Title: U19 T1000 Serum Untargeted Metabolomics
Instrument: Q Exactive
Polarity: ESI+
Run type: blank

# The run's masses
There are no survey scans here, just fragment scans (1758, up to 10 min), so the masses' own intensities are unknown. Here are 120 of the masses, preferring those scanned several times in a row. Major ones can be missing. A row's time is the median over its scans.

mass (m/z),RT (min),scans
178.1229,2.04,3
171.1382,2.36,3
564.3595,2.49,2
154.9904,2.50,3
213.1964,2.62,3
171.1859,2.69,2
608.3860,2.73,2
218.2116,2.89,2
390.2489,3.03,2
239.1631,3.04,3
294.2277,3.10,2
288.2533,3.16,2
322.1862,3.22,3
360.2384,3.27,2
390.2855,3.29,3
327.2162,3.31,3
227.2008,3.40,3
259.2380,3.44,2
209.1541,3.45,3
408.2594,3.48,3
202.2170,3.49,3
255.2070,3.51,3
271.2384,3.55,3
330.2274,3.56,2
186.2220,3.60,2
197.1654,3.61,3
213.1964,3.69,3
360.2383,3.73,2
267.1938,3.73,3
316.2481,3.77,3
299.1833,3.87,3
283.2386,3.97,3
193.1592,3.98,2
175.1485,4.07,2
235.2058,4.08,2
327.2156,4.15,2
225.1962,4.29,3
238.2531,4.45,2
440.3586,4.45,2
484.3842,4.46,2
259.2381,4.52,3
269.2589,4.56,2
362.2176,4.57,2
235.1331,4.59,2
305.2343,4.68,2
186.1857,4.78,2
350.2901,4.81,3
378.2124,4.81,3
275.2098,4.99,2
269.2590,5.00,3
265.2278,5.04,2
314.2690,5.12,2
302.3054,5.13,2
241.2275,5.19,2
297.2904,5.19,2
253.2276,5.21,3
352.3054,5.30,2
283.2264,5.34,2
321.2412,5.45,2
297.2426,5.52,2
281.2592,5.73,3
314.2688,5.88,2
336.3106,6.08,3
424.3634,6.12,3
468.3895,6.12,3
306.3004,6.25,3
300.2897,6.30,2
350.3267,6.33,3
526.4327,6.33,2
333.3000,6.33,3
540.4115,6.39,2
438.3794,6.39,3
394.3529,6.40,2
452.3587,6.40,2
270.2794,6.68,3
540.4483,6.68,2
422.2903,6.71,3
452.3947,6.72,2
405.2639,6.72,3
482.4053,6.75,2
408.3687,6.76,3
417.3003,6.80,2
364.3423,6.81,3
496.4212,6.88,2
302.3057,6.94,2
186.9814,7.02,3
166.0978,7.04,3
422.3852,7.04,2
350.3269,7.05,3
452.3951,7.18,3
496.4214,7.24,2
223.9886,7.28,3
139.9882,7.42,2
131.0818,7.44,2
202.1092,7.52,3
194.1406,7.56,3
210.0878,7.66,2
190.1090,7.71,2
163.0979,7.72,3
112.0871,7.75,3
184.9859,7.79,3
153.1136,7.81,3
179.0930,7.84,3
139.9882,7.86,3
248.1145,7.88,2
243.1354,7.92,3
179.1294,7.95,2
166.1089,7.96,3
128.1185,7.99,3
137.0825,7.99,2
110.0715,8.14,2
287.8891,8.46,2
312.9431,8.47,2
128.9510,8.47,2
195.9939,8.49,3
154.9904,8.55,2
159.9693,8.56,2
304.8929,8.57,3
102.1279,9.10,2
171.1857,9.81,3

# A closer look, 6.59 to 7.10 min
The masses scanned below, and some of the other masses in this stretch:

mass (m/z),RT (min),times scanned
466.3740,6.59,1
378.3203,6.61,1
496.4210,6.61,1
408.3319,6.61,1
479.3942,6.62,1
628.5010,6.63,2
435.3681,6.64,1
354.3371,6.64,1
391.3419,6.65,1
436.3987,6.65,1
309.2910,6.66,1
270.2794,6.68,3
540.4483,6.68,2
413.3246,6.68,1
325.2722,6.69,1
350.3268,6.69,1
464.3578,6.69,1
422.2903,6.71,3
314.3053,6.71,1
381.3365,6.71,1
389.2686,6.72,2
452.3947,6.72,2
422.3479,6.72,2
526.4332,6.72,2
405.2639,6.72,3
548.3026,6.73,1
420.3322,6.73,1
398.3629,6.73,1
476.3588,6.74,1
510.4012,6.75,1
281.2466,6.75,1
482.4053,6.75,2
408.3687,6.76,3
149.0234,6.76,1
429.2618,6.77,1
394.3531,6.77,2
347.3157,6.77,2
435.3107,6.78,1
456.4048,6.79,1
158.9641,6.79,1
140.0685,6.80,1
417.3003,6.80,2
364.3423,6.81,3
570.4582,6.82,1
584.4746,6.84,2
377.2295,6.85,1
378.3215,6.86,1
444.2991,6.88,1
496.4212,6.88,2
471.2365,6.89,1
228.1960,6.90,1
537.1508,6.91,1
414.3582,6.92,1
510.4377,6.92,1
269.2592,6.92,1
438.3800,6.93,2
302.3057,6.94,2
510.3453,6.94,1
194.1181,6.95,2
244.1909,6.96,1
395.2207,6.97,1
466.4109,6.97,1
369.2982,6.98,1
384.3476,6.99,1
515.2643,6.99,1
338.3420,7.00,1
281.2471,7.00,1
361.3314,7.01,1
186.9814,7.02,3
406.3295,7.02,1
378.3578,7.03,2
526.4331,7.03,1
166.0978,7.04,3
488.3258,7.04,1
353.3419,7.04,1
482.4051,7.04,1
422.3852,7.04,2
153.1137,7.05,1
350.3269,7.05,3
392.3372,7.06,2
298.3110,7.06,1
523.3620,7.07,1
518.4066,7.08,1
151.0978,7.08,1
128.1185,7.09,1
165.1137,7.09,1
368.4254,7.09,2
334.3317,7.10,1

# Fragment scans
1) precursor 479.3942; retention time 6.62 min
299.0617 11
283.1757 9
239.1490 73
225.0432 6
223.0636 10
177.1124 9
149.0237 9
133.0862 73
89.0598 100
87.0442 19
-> C26H55O7+; most likely C26H54O7 as [M+H]+. No structure assigned. Confidence 0.92. Class: Organooxygen compounds.
Fragment ions:
- 283.1757 C12H27O7+ (loss of C14H28)
- 239.1490 C10H23O6+
- 87.0442 C4H7O2+
Candidates for C26H54O7 [M+H]+, with the chance of each:
- 3,6,9,12,15,18-Hexaoxadotriacontan-1-ol, CCCCCCCCCCCCCCOCCOCCOCCOCCOCCOCCO, p=0.29
- CCCCCCCCCCCCC(C)OCCOCCOCCOCCOCCOCCO (in silico), p=0.05
- not listed, p=0.66

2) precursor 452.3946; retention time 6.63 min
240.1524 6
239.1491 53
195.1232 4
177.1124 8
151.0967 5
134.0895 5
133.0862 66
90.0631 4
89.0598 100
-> [M+NH4]+ of C24H50O6; probably CCCCCCCCCCCCCCOCCOCCOCCOCCOCCO or a near isomer. Confidence 0.75. Class: Organooxygen compounds.
Fragment ions:
- 239.1491 C10H23O6+
- 151.0967 C6H15O4+

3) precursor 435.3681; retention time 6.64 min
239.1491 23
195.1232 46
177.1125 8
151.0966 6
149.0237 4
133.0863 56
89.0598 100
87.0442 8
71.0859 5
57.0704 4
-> Comes out with scan 2, and together they fit one molecule, C24H50O6, as [M+NH4]+ there and [M+H]+ here. Tentatively CCCCCCCCCCCCCCOCCOCCOCCOCCOCCO or a related isomer (C24H50O6, [M+H]+). Confidence 0.51. Class: Organooxygen compounds.
Fragment ions:
- 239.1491 C10H23O6+ (loss of C14H28)
- 195.1232 C8H19O5+
- 151.0966 C6H15O4+
- 87.0442 C4H7O2+
- 71.0859 C5H11+
- 57.0704 C4H9+

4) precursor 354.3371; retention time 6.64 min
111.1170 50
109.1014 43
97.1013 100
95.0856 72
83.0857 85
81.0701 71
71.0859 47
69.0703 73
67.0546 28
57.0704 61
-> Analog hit: FA 22:1 amide | [M+H]+ | delta +15.9949 | +O. (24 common, 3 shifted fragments) Ion C22H44NO2+, neutral C22H43NO2. The scaffold is a hypothesis.
Fragment ions:
- 111.1170 C8H15+
- 109.1014 C8H13+
- 97.1013 C7H13+
- 95.0856 C7H11+
- 83.0857 C6H11+
- 81.0701 C6H9+
- 71.0859 C5H11+
- 69.0703 C5H9+
- 67.0546 C5H7+
- 57.0704 C4H9+

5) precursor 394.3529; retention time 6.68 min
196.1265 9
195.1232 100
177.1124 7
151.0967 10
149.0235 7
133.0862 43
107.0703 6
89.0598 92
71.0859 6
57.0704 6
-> C21H48NO5+; most likely C21H44O5 as [M+NH4]+. No structure assigned. Confidence 0.96. Class: Organooxygen compounds.
Fragment ions:
- 195.1232 C8H19O5+ (loss of C13H29N)
- 151.0967 C6H15O4+
- 107.0703 C4H11O3+
- 71.0859 C5H11+
- 57.0704 C4H9+
Candidates for C21H44O5 [M+NH4]+, with the chance of each:
- 2-[2-[2-(2-tridecoxyethoxy)ethoxy]ethoxy]ethanol, CCCCCCCCCCCCCOCCOCCOCCOCCO, p=0.13
- 2-[2-[2-(2-tridecan-7-yloxyethoxy)ethoxy]ethoxy]ethanol, CCCCCCC(CCCCCC)OCCOCCOCCOCCO, p=0.06
- CCCCCCCCCCCC(C)OCCOCCOCCOCCO (in silico), p=0.04
- not listed, p=0.77

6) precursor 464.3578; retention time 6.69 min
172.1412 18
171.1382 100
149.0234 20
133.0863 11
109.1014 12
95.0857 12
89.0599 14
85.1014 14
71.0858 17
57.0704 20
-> [M+NH4]+ of C24H46O7; best candidate, uncertain: Tetraethylene glycol di(2-ethylhexanoate), CCCCC(CC)C(=O)OCCOCCOCCOCCOC(=O)C(CC)CCCC. Confidence 0.52. Class: Fatty Acyls.
Fragment ions:
- 171.1382 C10H19O2+
- 149.0234 C8H5O3+
- 109.1014 C8H13+
- 95.0857 C7H11+
- 85.1014 C6H13+
- 71.0858 C5H11+
- 57.0704 C4H9+
Candidates for C24H46O7 [M+NH4]+, with the chance of each:
- Tetraethylene glycol di(2-ethylhexanoate), CCCCC(CC)C(=O)OCCOCCOCCOCCOC(=O)C(CC)CCCC, p=0.52
- not listed, p=0.48

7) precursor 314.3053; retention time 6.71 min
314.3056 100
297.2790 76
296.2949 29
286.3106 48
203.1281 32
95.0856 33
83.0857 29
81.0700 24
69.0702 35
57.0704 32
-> [M+H]+ of C19H39NO2; probably Heptadecanoyl Ethanolamide, CCCCCCCCCCCCCCCCC(=O)NCCO or a near isomer. Confidence 0.73.
Fragment ions:
- 314.3056 precursor
- 297.2790 C19H37O2+ (loss of NH3)
- 296.2949 C19H38NO+ (loss of H2O)
- 286.3106 C18H40NO+ (loss of CO)
- 95.0856 C7H11+
- 83.0857 C6H11+
- 81.0700 C6H9+
- 69.0702 C5H9+
- 57.0704 C4H9+

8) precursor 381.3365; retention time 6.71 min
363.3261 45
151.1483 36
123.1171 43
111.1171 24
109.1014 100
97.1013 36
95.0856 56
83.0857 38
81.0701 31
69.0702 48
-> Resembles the [M+H]+ spectrum of FA 22:1 (m/z 339.3258); the precursor differs by +C2H2O. (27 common, 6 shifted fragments) Formula C24H44O3, [M+H]+. The formula is firmer than the structure.
Fragment ions:
- 363.3261 C24H43O2+ (loss of H2O)
- 151.1483 C11H19+
- 111.1171 C8H15+
- 109.1014 C8H13+
- 97.1013 C7H13+
- 95.0856 C7H11+
- 83.0857 C6H11+
- 81.0701 C6H9+
- 69.0702 C5H9+

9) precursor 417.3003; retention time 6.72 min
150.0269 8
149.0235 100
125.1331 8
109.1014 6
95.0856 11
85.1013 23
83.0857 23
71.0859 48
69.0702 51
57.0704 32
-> Tentative composition C26H41O4+. Confidence 0.57.
Fragment ions:
- 149.0235 C8H5O3+
- 125.1331 C9H17+
- 109.1014 C8H13+
- 95.0856 C7H11+
- 85.1013 C6H13+
- 83.0857 C6H11+
- 71.0859 C5H11+
- 69.0702 C5H9+
- 57.0704 C4H9+

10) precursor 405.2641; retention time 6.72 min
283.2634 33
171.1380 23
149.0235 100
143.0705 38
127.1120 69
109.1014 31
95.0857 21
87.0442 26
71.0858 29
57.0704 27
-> Tentative composition C24H37O5+. Confidence 0.84.
Fragment ions:
- 171.1380 C10H19O2+
- 149.0235 C8H5O3+
- 143.0705 C7H11O3+
- 127.1120 C8H15O+
- 109.1014 C8H13+
- 95.0857 C7H11+
- 87.0442 C4H7O2+
- 71.0858 C5H11+
- 57.0704 C4H9+

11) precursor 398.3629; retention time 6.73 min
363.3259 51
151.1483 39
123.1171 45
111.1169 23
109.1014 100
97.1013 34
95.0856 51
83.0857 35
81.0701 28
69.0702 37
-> Appears at about the same time as scan 8, and together they fit one molecule, C24H44O3, as [M+H]+ there and [M+NH4]+ here. So this ion is probably C24H48NO3+.
Fragment ions:
- 363.3259 C24H43O2+ (loss of H2O + NH3)
- 151.1483 C11H19+
- 111.1169 C8H15+
- 109.1014 C8H13+
- 97.1013 C7H13+
- 95.0856 C7H11+
- 83.0857 C6H11+
- 81.0701 C6H9+
- 69.0702 C5H9+

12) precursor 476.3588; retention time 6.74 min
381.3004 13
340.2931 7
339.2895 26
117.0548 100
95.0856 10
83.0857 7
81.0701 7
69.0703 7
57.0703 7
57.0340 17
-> C25H50NO7+; most likely C25H46O7 as [M+NH4]+. No structure assigned. Confidence 0.99.
Fragment ions:
- 381.3004 C23H41O4+
- 339.2895 C21H39O3+ (loss of C4H11NO4)
- 117.0548 C5H9O3+
- 95.0856 C7H11+
- 83.0857 C6H11+
- 81.0701 C6H9+
- 69.0703 C5H9+
- 57.0703 C4H9+
- 57.0340 C3H5O+
Candidates for C25H46O7 [M+NH4]+, with the chance of each:
- CCCCCCCCCCCCCCCC(CC(=O)OC(CO)COC(C)=O)OC(C)=O, p=0.10
- not listed, p=0.90

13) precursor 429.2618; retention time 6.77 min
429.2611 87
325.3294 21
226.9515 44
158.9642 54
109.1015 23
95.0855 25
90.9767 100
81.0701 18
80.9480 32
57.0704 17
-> Tentative composition C24H38NaO5+. A better scan would help confirm this. Some main peaks are unassigned, so the spectrum may be mixed.

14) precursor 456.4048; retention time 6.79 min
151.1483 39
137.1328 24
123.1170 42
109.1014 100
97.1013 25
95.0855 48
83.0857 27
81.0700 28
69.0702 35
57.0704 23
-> C27H54NO4+; most likely C27H50O4 as [M+NH4]+. No structure assigned. Confidence 0.97.
Fragment ions:
- 151.1483 C11H19+
- 137.1328 C10H17+
- 109.1014 C8H13+
- 97.1013 C7H13+
- 95.0855 C7H11+
- 83.0857 C6H11+
- 81.0700 C6H9+
- 69.0702 C5H9+
- 57.0704 C4H9+

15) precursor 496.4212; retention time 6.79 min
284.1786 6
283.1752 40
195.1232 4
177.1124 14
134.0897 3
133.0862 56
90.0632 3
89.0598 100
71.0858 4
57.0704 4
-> C26H58NO7+; most likely C26H54O7 as [M+NH4]+. No structure assigned. Confidence 0.91. Class: Organooxygen compounds.
Fragment ions:
- 283.1752 C12H27O7+

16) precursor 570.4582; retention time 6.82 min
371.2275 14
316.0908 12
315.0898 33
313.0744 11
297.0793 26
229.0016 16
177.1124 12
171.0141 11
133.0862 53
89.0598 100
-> C29H64NO9+; most likely C29H60O9 as [M+NH4]+. No structure assigned. Confidence 0.86. Class: Organooxygen compounds. A better scan would help confirm this.
Fragment ions:
- 371.2275 C16H35O9+ (loss of C13H29N)
- 177.1124 C8H17O4+
- 133.0862 C6H13O3+
- 89.0598 C4H9O2+
Candidates for C29H60O9 [M+NH4]+, with the chance of each:
- CCCCCCCCCCCC(C)OCCOCCOCCOCCOCCOCCOCCOCCO, p=0.21
- CCCCCCCCCCCCCOCCOCCOCCOCCOCCOCCOCCOCCO, p=0.11
- CCCCCCCCCCC(CC)OCCOCCOCCOCCOCCOCCOCCOCCO (in silico), p=0.03
- CCCCCCC(CCCCCC)OCCOCCOCCOCCOCCOCCOCCOCCO (in silico), p=0.03
- not listed, p=0.62

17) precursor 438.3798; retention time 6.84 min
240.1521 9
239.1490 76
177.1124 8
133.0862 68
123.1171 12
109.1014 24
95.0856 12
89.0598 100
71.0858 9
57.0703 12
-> C23H52NO6+; most likely C23H48O6 as [M+NH4]+. No structure assigned. Confidence 0.90. Class: Organooxygen compounds.
Fragment ions:
- 239.1490 C10H23O6+ (loss of C13H29N)
- 109.1014 C8H13+
- 95.0856 C7H11+
- 71.0858 C5H11+
- 57.0703 C4H9+

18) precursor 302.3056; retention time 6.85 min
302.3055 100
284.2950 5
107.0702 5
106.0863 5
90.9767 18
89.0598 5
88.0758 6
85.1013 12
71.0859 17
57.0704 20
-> The ion is C18H40NO2+. Confidence 0.99.
Fragment ions:
- 302.3055 precursor
- 284.2950 C18H38NO+ (loss of H2O)
- 106.0863 C4H12NO2+ (loss of C14H28)
- 88.0758 C4H10NO+
- 85.1013 C6H13+
- 71.0859 C5H11+
- 57.0704 C4H9+

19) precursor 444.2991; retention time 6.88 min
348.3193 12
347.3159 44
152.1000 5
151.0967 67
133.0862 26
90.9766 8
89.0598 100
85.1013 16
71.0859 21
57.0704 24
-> [M+NH4]+ of C20H42O7S; probably 2-[2-(2-tetradecoxyethoxy)ethoxy]ethyl hydrogen sulfate, CCCCCCCCCCCCCCOCCOCCOCCOS(=O)(=O)O or a near isomer. Confidence 0.70. Class: Organic sulfuric acids and derivatives.
Fragment ions:
- 347.3159 C20H43O4+ (loss of H3NO3S)
- 151.0967 C6H15O4+
- 133.0862 C6H13O3+
- 89.0598 C4H9O2+
- 85.1013 C6H13+
- 71.0859 C5H11+
- 57.0704 C4H9+

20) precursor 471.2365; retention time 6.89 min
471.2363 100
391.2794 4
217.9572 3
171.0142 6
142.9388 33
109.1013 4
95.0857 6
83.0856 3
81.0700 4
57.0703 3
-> Appears at about the same time as scan 19, and together they fit one molecule, C20H42O7S, as [M+NH4]+ there and [M+2Na-H]+ here. Without that clue: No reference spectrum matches. Candidate ion formulas, none certain: C21H44O5PS2+ 0.08. Neutral losses: SO3 to 391.2794. By mass alone: 109.1013 C8H13+, 95.0857 C7H11+, 83.0856 C6H11+, 81.0700 C6H9+, 57.0703 C4H9+.

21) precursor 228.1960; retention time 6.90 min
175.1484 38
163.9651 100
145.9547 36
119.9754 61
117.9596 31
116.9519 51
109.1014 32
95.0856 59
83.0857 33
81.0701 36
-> Tentative composition C13H26NO2+. Some main peaks are unassigned, so the spectrum may be mixed.

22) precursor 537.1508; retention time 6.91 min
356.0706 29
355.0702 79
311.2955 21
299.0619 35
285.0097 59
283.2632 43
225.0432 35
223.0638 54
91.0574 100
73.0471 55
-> Reads as siloxane background ion. Confidence 0.95.

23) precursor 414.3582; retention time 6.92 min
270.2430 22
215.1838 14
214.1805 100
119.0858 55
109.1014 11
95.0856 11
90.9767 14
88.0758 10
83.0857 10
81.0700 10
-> The ion is C24H48NO4+. Confidence 0.96.
Fragment ions:
- 270.2430 C16H32NO2+ (loss of C8H16O2)
- 214.1805 C12H24NO2+
- 119.0858 C9H11+
- 109.1014 C8H13+
- 95.0856 C7H11+
- 83.0857 C6H11+
- 81.0700 C6H9+

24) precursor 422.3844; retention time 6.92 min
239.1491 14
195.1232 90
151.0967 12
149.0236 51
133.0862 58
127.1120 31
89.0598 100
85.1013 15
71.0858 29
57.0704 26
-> Tentative composition C23H52NO5+. Confidence 0.51.
Fragment ions:
- 195.1232 C8H19O5+
- 151.0967 C6H15O4+
- 127.1120 C8H15O+
- 85.1013 C6H13+
- 71.0858 C5H11+
- 57.0704 C4H9+

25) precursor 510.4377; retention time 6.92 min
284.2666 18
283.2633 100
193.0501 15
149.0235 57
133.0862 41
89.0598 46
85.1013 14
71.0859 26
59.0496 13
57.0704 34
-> The ion is C27H60NO7+. A better scan would help confirm this.

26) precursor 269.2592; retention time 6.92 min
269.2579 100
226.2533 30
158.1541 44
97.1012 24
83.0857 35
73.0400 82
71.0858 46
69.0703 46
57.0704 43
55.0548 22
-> Tentative composition C16H33N2O+. Confidence 0.62.
Fragment ions:
- 269.2579 precursor
- 226.2533 C15H32N+ (loss of HNCO)
- 158.1541 C9H20NO+ (loss of C7H13N)
- 97.1012 C7H13+ (loss of C9H20N2O)
- 83.0857 C6H11+ (loss of C10H22N2O)
- 73.0400 C2H5N2O+ (loss of C14H28)
- 71.0858 C5H11+ (loss of C11H22N2O)
- 69.0703 C5H9+
- 57.0704 C4H9+
- 55.0548 C4H7+

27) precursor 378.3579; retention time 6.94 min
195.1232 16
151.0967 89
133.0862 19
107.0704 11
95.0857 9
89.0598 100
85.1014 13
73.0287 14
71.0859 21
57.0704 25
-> Tentatively 2-[2-(2-pentadecoxyethoxy)ethoxy]ethanol, CCCCCCCCCCCCCCCOCCOCCOCCO or a related isomer (C21H44O4, [M+NH4]+). Confidence 0.52. Class: Organooxygen compounds.
Fragment ions:
- 151.0967 C6H15O4+
- 107.0704 C4H11O3+
- 95.0857 C7H11+
- 85.1014 C6H13+
- 73.0287 C3H5O2+
- 71.0859 C5H11+
- 57.0704 C4H9+
Candidates for C21H44O4 [M+NH4]+, with the chance of each:
- 2-[2-(2-pentadecoxyethoxy)ethoxy]ethanol, CCCCCCCCCCCCCCCOCCOCCOCCO, p=0.37
- not listed, p=0.63

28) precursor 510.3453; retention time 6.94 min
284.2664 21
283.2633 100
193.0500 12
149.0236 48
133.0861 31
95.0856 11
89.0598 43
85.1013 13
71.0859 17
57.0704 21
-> C28H48NO7+; most likely C28H44O7 as [M+NH4]+. No structure assigned. Confidence 0.97.
Fragment ions:
- 283.2633 C18H35O2+
- 193.0500 C10H9O4+
- 149.0236 C8H5O3+
- 95.0856 C7H11+
- 85.1013 C6H13+
- 71.0859 C5H11+
- 57.0704 C4H9+

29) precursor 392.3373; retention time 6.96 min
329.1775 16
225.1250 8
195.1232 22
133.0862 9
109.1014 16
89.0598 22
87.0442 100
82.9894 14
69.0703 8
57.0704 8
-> Tentative composition C21H46NO5+. Confidence 0.65.
Fragment ions:
- 195.1232 C8H19O5+ (loss of C13H27N)
- 109.1014 C8H13+
- 87.0442 C4H7O2+
- 69.0703 C5H9+
- 57.0704 C4H9+

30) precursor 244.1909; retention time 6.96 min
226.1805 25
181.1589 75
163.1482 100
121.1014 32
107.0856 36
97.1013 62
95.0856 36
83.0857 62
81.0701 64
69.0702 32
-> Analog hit: Brassylic acid | O=C(O)CCCCCCCCCCCC(=O)O | [M+H]+ | delta -0.9840 | +HN -O. (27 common, 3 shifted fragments) Ion C13H26NO3+, neutral C13H25NO3. Suggests O replaced by NH (such as acid to amide). The formula is firmer than the structure.
Fragment ions:
- 226.1805 C13H24NO2+ (loss of H2O)
- 181.1589 C12H21O+ (loss of CH5NO2)
- 163.1482 C12H19+
- 107.0856 C8H11+
- 97.1013 C7H13+ (loss of C6H13NO3)
- 95.0856 C7H11+ (loss of C6H15NO3)
- 83.0857 C6H11+ (loss of C7H15NO3)
- 81.0701 C6H9+ (loss of C7H17NO3)
- 69.0702 C5H9+ (loss of C8H17NO3)

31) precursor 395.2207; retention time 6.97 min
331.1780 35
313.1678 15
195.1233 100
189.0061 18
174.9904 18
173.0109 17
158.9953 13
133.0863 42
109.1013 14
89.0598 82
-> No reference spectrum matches. No formula scored well. By mass alone: 109.1013 C8H13+, 89.0598 C4H9O2+.

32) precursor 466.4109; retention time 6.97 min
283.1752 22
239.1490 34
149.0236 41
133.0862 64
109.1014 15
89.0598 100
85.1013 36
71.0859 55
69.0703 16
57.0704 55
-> Tentatively CCCCCCCCCCCCCCCOCCOCCOCCOCCOCCO or a related isomer (C25H52O6, [M+NH4]+). Confidence 0.53. Class: Organooxygen compounds.
Fragment ions:
- 239.1490 C10H23O6+
- 109.1014 C8H13+
- 85.1013 C6H13+
- 71.0859 C5H11+
- 69.0703 C5H9+
- 57.0704 C4H9+

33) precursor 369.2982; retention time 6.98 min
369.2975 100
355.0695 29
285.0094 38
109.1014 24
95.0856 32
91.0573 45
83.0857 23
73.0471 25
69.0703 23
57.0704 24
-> Tentative composition C20H42NaO4+. Another ion of the same compound would help confirm this. Confidence 0.70.
Fragment ions:
- 369.2975 precursor
- 109.1014 C8H13+
- 95.0856 C7H11+
- 83.0857 C6H11+
- 69.0703 C5H9+
- 57.0704 C4H9+

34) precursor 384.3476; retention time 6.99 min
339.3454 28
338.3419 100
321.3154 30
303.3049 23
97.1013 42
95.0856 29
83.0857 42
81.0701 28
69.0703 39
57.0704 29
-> C23H46NO3+; most likely C23H45NO3 as [M+H]+. No structure assigned. Confidence 0.98.
Fragment ions:
- 338.3419 C22H44NO+ (loss of CH2O2)
- 321.3154 C22H41O+ (loss of CH5NO2)
- 303.3049 C22H39+
- 97.1013 C7H13+
- 95.0856 C7H11+
- 83.0857 C6H11+
- 81.0701 C6H9+
- 69.0703 C5H9+
- 57.0704 C4H9+

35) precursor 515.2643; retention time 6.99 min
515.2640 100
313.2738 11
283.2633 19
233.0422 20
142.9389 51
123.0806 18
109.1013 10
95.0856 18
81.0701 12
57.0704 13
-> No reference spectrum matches. No formula scored well. By mass alone: 109.1013 C8H13+, 95.0856 C7H11+, 81.0701 C6H9+, 57.0704 C4H9+.

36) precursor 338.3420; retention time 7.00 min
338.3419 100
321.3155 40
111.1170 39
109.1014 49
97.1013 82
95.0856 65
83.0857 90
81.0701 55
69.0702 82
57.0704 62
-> The ion is C22H44NO+. Confidence 1.00. Class: Fatty Acyls.
Fragment ions:
- 338.3419 precursor
- 321.3155 C22H41O+ (loss of NH3)
- 111.1170 C8H15+
- 109.1014 C8H13+
- 97.1013 C7H13+
- 95.0856 C7H11+
- 83.0857 C6H11+
- 81.0701 C6H9+
- 69.0702 C5H9+
- 57.0704 C4H9+

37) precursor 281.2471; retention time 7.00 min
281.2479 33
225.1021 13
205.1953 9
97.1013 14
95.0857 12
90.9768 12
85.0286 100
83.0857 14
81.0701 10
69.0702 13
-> The ion is C18H33O2+. Confidence 0.99.
Fragment ions:
- 281.2479 precursor
- 205.1953 C15H25+ (loss of C3H8O2)
- 97.1013 C7H13+ (loss of C11H20O2)
- 95.0857 C7H11+ (loss of C11H22O2)
- 85.0286 C4H5O2+ (loss of C14H28)
- 83.0857 C6H11+ (loss of C12H22O2)
- 81.0701 C6H9+
- 69.0702 C5H9+
Candidates for C18H32O2 [M+H]+, with the chance of each:
- CCCCCCCCCCCCC1CC(=O)C=C(C)O1 (in silico), p=0.13
- 5,5-dihexylcyclohexane-1,3-dione, CCCCCCC1(CCCCCC)CC(=O)CC(=O)C1, p=0.07
- not listed, p=0.80

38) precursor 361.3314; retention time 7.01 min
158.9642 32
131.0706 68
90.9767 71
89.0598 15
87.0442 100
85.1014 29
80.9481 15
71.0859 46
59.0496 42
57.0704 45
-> Appears at about the same time as scan 27, and together they fit one molecule, C21H44O4, as [M+NH4]+ there and [M+H]+ here. The ion is then C21H45O4+.
Fragment ions:
- 131.0706 C6H11O3+
- 87.0442 C4H7O2+
- 85.1014 C6H13+
- 71.0859 C5H11+
- 59.0496 C3H7O+
- 57.0704 C4H9+

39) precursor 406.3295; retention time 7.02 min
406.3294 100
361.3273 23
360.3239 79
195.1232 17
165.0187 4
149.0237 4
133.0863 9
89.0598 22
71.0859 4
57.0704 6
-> Elutes with scan 34, and the two masses fit one molecule, C23H45NO3, as [M+H]+ there and [M+Na]+ here. The ion is then C23H45NNaO3+.
Fragment ions:
- 406.3294 precursor
- 360.3239 C22H43NNaO+ (loss of CH2O2)
- 71.0859 C5H11+
- 57.0704 C4H9+

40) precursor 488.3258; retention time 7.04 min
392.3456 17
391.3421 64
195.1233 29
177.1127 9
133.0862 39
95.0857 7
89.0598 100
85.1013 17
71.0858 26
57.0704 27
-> [M+NH4]+ of C22H46O8S; probably CCCCCCCCCCCCCCOCCOCCOCCOCCOS(=O)(=O)O or a near isomer. Confidence 0.71. Class: Organic sulfuric acids and derivatives.
Fragment ions:
- 391.3421 C22H47O5+ (loss of H3NO3S)
- 195.1233 C8H19O5+
- 177.1127 C8H17O4+
- 133.0862 C6H13O3+
- 95.0857 C7H11+
- 89.0598 C4H9O2+
- 85.1013 C6H13+
- 71.0858 C5H11+
- 57.0704 C4H9+

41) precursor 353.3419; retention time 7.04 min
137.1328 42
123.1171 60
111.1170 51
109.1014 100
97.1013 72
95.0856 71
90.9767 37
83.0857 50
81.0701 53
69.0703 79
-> C23H45O2+; most likely C23H44O2 as [M+H]+. No structure assigned. Confidence 0.85.
Fragment ions:
- 137.1328 C10H17+
- 111.1170 C8H15+
- 109.1014 C8H13+
- 97.1013 C7H13+
- 95.0856 C7H11+
- 83.0857 C6H11+
- 81.0701 C6H9+
- 69.0703 C5H9+

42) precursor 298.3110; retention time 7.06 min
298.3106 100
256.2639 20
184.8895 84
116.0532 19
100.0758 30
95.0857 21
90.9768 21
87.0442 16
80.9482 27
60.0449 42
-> Tentative composition C19H40NO+.

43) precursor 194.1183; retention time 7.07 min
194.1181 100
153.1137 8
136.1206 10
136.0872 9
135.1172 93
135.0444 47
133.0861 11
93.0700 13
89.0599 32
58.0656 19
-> Tentative composition C11H16NO2+. A better scan would help confirm this. Confidence 0.78.
Fragment ions:
- 194.1181 precursor
- 135.1172 C10H15+ (loss of CHNO2)
- 135.0444 C8H7O2+ (loss of C3H9N)
- 93.0700 C7H9+ (loss of C4H7NO2)
- 58.0656 C3H8N+ (loss of C8H8O2)
Candidates, with the chance of each:
- (3-carboxyphenyl)methyl-trimethylazanium, C[N+](C)(C)Cc1cccc(C(=O)O)c1 as [M]+, p=0.24
- (4-carboxyphenyl)methyl-trimethylazanium, C[N+](C)(C)Cc1ccc(C(=O)O)cc1 as [M]+, p=0.13
- 1,3-Benzodioxolylbutanamine, CCC(N)Cc1ccc2c(c1)OCO2 as [M+H]+, p=0.05
- not listed, p=0.58

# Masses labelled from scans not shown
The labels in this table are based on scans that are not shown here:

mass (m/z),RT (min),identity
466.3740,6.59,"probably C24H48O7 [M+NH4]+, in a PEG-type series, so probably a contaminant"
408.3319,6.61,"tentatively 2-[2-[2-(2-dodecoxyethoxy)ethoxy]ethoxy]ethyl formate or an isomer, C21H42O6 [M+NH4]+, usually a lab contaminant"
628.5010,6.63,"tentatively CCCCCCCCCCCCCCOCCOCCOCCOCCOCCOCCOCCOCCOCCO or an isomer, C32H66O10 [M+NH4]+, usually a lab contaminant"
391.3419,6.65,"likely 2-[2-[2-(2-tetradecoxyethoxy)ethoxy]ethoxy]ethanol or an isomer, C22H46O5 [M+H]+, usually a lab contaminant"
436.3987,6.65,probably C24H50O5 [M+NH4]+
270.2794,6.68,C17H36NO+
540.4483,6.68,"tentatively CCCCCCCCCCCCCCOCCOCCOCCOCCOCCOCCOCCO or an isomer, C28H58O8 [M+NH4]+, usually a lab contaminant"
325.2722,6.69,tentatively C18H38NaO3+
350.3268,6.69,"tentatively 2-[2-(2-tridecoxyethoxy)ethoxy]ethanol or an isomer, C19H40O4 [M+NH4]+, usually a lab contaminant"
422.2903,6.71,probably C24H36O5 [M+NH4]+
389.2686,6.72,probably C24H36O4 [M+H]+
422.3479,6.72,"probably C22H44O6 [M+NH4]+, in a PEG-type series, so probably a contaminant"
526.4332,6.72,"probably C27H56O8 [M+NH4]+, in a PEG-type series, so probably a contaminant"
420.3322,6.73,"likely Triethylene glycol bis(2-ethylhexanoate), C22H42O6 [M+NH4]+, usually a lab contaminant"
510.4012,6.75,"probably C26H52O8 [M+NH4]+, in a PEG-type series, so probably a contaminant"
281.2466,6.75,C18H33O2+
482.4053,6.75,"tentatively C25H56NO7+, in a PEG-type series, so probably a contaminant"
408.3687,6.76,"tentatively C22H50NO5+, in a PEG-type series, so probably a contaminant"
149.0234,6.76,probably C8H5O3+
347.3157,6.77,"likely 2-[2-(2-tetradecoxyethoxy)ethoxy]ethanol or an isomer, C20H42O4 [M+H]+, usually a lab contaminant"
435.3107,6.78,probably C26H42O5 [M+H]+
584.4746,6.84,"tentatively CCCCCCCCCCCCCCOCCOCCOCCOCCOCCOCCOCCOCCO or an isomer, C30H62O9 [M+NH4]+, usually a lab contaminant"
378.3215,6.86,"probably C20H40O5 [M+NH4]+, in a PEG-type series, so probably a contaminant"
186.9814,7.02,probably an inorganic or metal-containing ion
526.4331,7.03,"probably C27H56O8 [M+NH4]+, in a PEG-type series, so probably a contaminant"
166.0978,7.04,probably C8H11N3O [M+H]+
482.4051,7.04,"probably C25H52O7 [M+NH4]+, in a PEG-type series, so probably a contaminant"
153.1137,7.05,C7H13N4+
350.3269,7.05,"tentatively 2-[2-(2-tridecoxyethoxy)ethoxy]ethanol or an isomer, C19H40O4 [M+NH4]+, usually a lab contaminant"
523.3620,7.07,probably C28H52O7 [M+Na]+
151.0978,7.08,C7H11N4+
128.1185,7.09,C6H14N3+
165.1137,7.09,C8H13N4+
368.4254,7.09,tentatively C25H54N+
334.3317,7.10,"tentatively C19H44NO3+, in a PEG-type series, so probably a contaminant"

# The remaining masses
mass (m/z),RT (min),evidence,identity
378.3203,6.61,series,"probably an ethoxylated polymer, in a series 44.026 Da apart in neutral mass"
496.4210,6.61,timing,"probably [M+NH4]+ of the molecule that gives 479.3942 (C26H54O7), in a PEG-type series, so probably a contaminant"
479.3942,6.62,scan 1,"probably C26H54O7 [M+H]+, in a PEG-type series, so probably a contaminant"
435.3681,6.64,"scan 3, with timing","probably [M+H]+ of the molecule that gives 452.3947 (likely CCCCCCCCCCCCCCOCCOCCOCCOCCOCCO or an isomer), usually a lab contaminant"
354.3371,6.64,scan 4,probably C22H43NO2 [M+H]+
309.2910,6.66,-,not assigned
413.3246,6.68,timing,"probably [M+Na]+ of the molecule that gives 391.3419 (C22H46O5), usually a lab contaminant"
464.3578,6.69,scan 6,"tentatively Tetraethylene glycol di(2-ethylhexanoate), C24H46O7 [M+NH4]+, usually a lab contaminant"
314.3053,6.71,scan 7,"likely Heptadecanoyl Ethanolamide or an isomer, C19H39NO2 [M+H]+"
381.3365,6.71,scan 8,probably C24H44O3 [M+H]+
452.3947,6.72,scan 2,"likely CCCCCCCCCCCCCCOCCOCCOCCOCCOCCO or an isomer, C24H50O6 [M+NH4]+, usually a lab contaminant"
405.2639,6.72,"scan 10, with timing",probably [M+H]+ of the molecule that gives 422.2903 (C24H36O5)
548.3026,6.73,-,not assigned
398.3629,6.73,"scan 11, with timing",probably [M+NH4]+ of the molecule that gives 381.3365 (C24H44O3)
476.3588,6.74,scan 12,probably C25H46O7 [M+NH4]+
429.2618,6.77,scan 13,tentatively C24H38NaO5+ (the spectrum may be mixed)
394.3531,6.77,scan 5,"probably C21H44O5 [M+NH4]+, in a PEG-type series, so probably a contaminant"
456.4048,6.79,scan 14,probably C27H50O4 [M+NH4]+
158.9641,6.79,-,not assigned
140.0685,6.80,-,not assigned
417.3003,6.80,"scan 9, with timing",probably [M+H-H2O]+ of the molecule that gives 435.3107 (C26H42O5)
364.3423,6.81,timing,"probably [M+NH4]+ of the molecule that gives 347.3157 (likely 2-[2-(2-tetradecoxyethoxy)ethoxy]ethanol or an isomer), usually a lab contaminant"
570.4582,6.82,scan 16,"probably C29H60O9 [M+NH4]+, in a PEG-type series, so probably a contaminant"
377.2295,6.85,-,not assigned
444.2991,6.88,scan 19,"likely 2-[2-(2-tetradecoxyethoxy)ethoxy]ethyl hydrogen sulfate or an isomer, C20H42O7S [M+NH4]+, usually a lab contaminant"
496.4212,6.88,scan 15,"probably C26H54O7 [M+NH4]+, in a PEG-type series, so probably a contaminant"
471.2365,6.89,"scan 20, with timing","probably [M+2Na-H]+ of the molecule that gives 444.2991 (C20H42O7S), usually a lab contaminant"
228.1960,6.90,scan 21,tentatively C13H26NO2+ (the spectrum may be mixed)
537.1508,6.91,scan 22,probably a siloxane background ion
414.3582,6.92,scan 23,C24H48NO4+
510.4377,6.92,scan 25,"probably C27H60NO7+, in a PEG-type series, so probably a contaminant"
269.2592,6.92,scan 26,tentatively C16H33N2O+
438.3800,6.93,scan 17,"probably C23H48O6 [M+NH4]+, in a PEG-type series, so probably a contaminant"
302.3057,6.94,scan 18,C18H40NO2+
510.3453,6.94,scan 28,probably C28H44O7 [M+NH4]+
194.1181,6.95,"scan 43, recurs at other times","tentatively C11H16NO2+ (perhaps background, or a peak's tail)"
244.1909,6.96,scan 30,probably C13H25NO3 [M+H]+
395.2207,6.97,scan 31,not assigned
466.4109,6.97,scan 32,"tentatively CCCCCCCCCCCCCCCOCCOCCOCCOCCOCCO or an isomer, C25H52O6 [M+NH4]+, usually a lab contaminant"
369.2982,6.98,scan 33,tentatively C20H42NaO4+
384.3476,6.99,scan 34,probably C23H45NO3 [M+H]+
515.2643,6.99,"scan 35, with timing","probably [M+2Na-H]+ of the molecule that gives 488.3258 (likely CCCCCCCCCCCCCCOCCOCCOCCOCCOS(=O)(=O)O or an isomer), usually a lab contaminant"
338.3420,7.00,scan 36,C22H44NO+
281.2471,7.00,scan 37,C18H33O2+
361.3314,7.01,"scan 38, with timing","probably [M+H]+ of the molecule that gives 378.3578 (tentatively 2-[2-(2-pentadecoxyethoxy)ethoxy]ethanol or an isomer), usually a lab contaminant"
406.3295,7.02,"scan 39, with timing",probably [M+Na]+ of the molecule that gives 384.3476 (C23H45NO3)
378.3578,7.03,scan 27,"tentatively 2-[2-(2-pentadecoxyethoxy)ethoxy]ethanol or an isomer, C21H44O4 [M+NH4]+, usually a lab contaminant"
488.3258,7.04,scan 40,"likely CCCCCCCCCCCCCCOCCOCCOCCOCCOS(=O)(=O)O or an isomer, C22H46O8S [M+NH4]+, usually a lab contaminant"
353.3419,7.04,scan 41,probably C23H44O2 [M+H]+
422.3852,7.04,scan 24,"tentatively C23H52NO5+, in a PEG-type series, so probably a contaminant"
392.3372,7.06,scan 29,tentatively C21H46NO5+
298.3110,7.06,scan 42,tentatively C19H40NO+
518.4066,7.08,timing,probably [M+NH4]+ of the molecule that gives 523.3620 (C28H52O7)

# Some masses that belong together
- At 6.62 min, 2 masses probably come from one molecule, C26H54O7, in a PEG-type series, so probably a contaminant: 479.3942 [M+H]+ and 496.4210 [M+NH4]+.
- At 6.65 min, 2 masses probably come from one molecule, likely 2-[2-[2-(2-tetradecoxyethoxy)ethoxy]ethoxy]ethanol or an isomer (C22H46O5), usually a lab contaminant: 391.3419 [M+H]+ and 413.3246 [M+Na]+.
- At 6.71 min, 2 masses probably come from one molecule, C24H36O5: 422.2903 [M+NH4]+ and 405.2639 [M+H]+.
- At 6.71 min, 2 masses probably come from one molecule, C24H44O3: 381.3365 [M+H]+ and 398.3629 [M+NH4]+.
- At 6.72 min, 2 masses probably come from one molecule, likely CCCCCCCCCCCCCCOCCOCCOCCOCCOCCO or an isomer (C24H50O6), usually a lab contaminant: 452.3947 [M+NH4]+ and 435.3681 [M+H]+.
- At 6.77 min, 2 masses probably come from one molecule, likely 2-[2-(2-tetradecoxyethoxy)ethoxy]ethanol or an isomer (C20H42O4), usually a lab contaminant: 347.3157 [M+H]+ and 364.3423 [M+NH4]+.
- At 6.78 min, 2 masses probably come from one molecule, C26H42O5: 435.3107 [M+H]+ and 417.3003 [M+H-H2O]+.
- At 6.88 min, 2 masses probably come from one molecule, likely 2-[2-(2-tetradecoxyethoxy)ethoxy]ethyl hydrogen sulfate or an isomer (C20H42O7S), usually a lab contaminant: 444.2991 [M+NH4]+ and 471.2365 [M+2Na-H]+.
- At 6.99 min, 2 masses probably come from one molecule, C23H45NO3: 384.3476 [M+H]+ and 406.3295 [M+Na]+.
- At 7.03 min, 2 masses probably come from one molecule, tentatively 2-[2-(2-pentadecoxyethoxy)ethoxy]ethanol or an isomer (C21H44O4), usually a lab contaminant: 378.3578 [M+NH4]+ and 361.3314 [M+H]+.
- At 7.04 min, 2 masses probably come from one molecule, likely CCCCCCCCCCCCCCOCCOCCOCCOCCOS(=O)(=O)O or an isomer (C22H46O8S), usually a lab contaminant: 488.3258 [M+NH4]+ and 515.2643 [M+2Na-H]+.
- At 7.07 min, 2 masses probably come from one molecule, C28H52O7: 523.3620 [M+Na]+ and 518.4066 [M+NH4]+.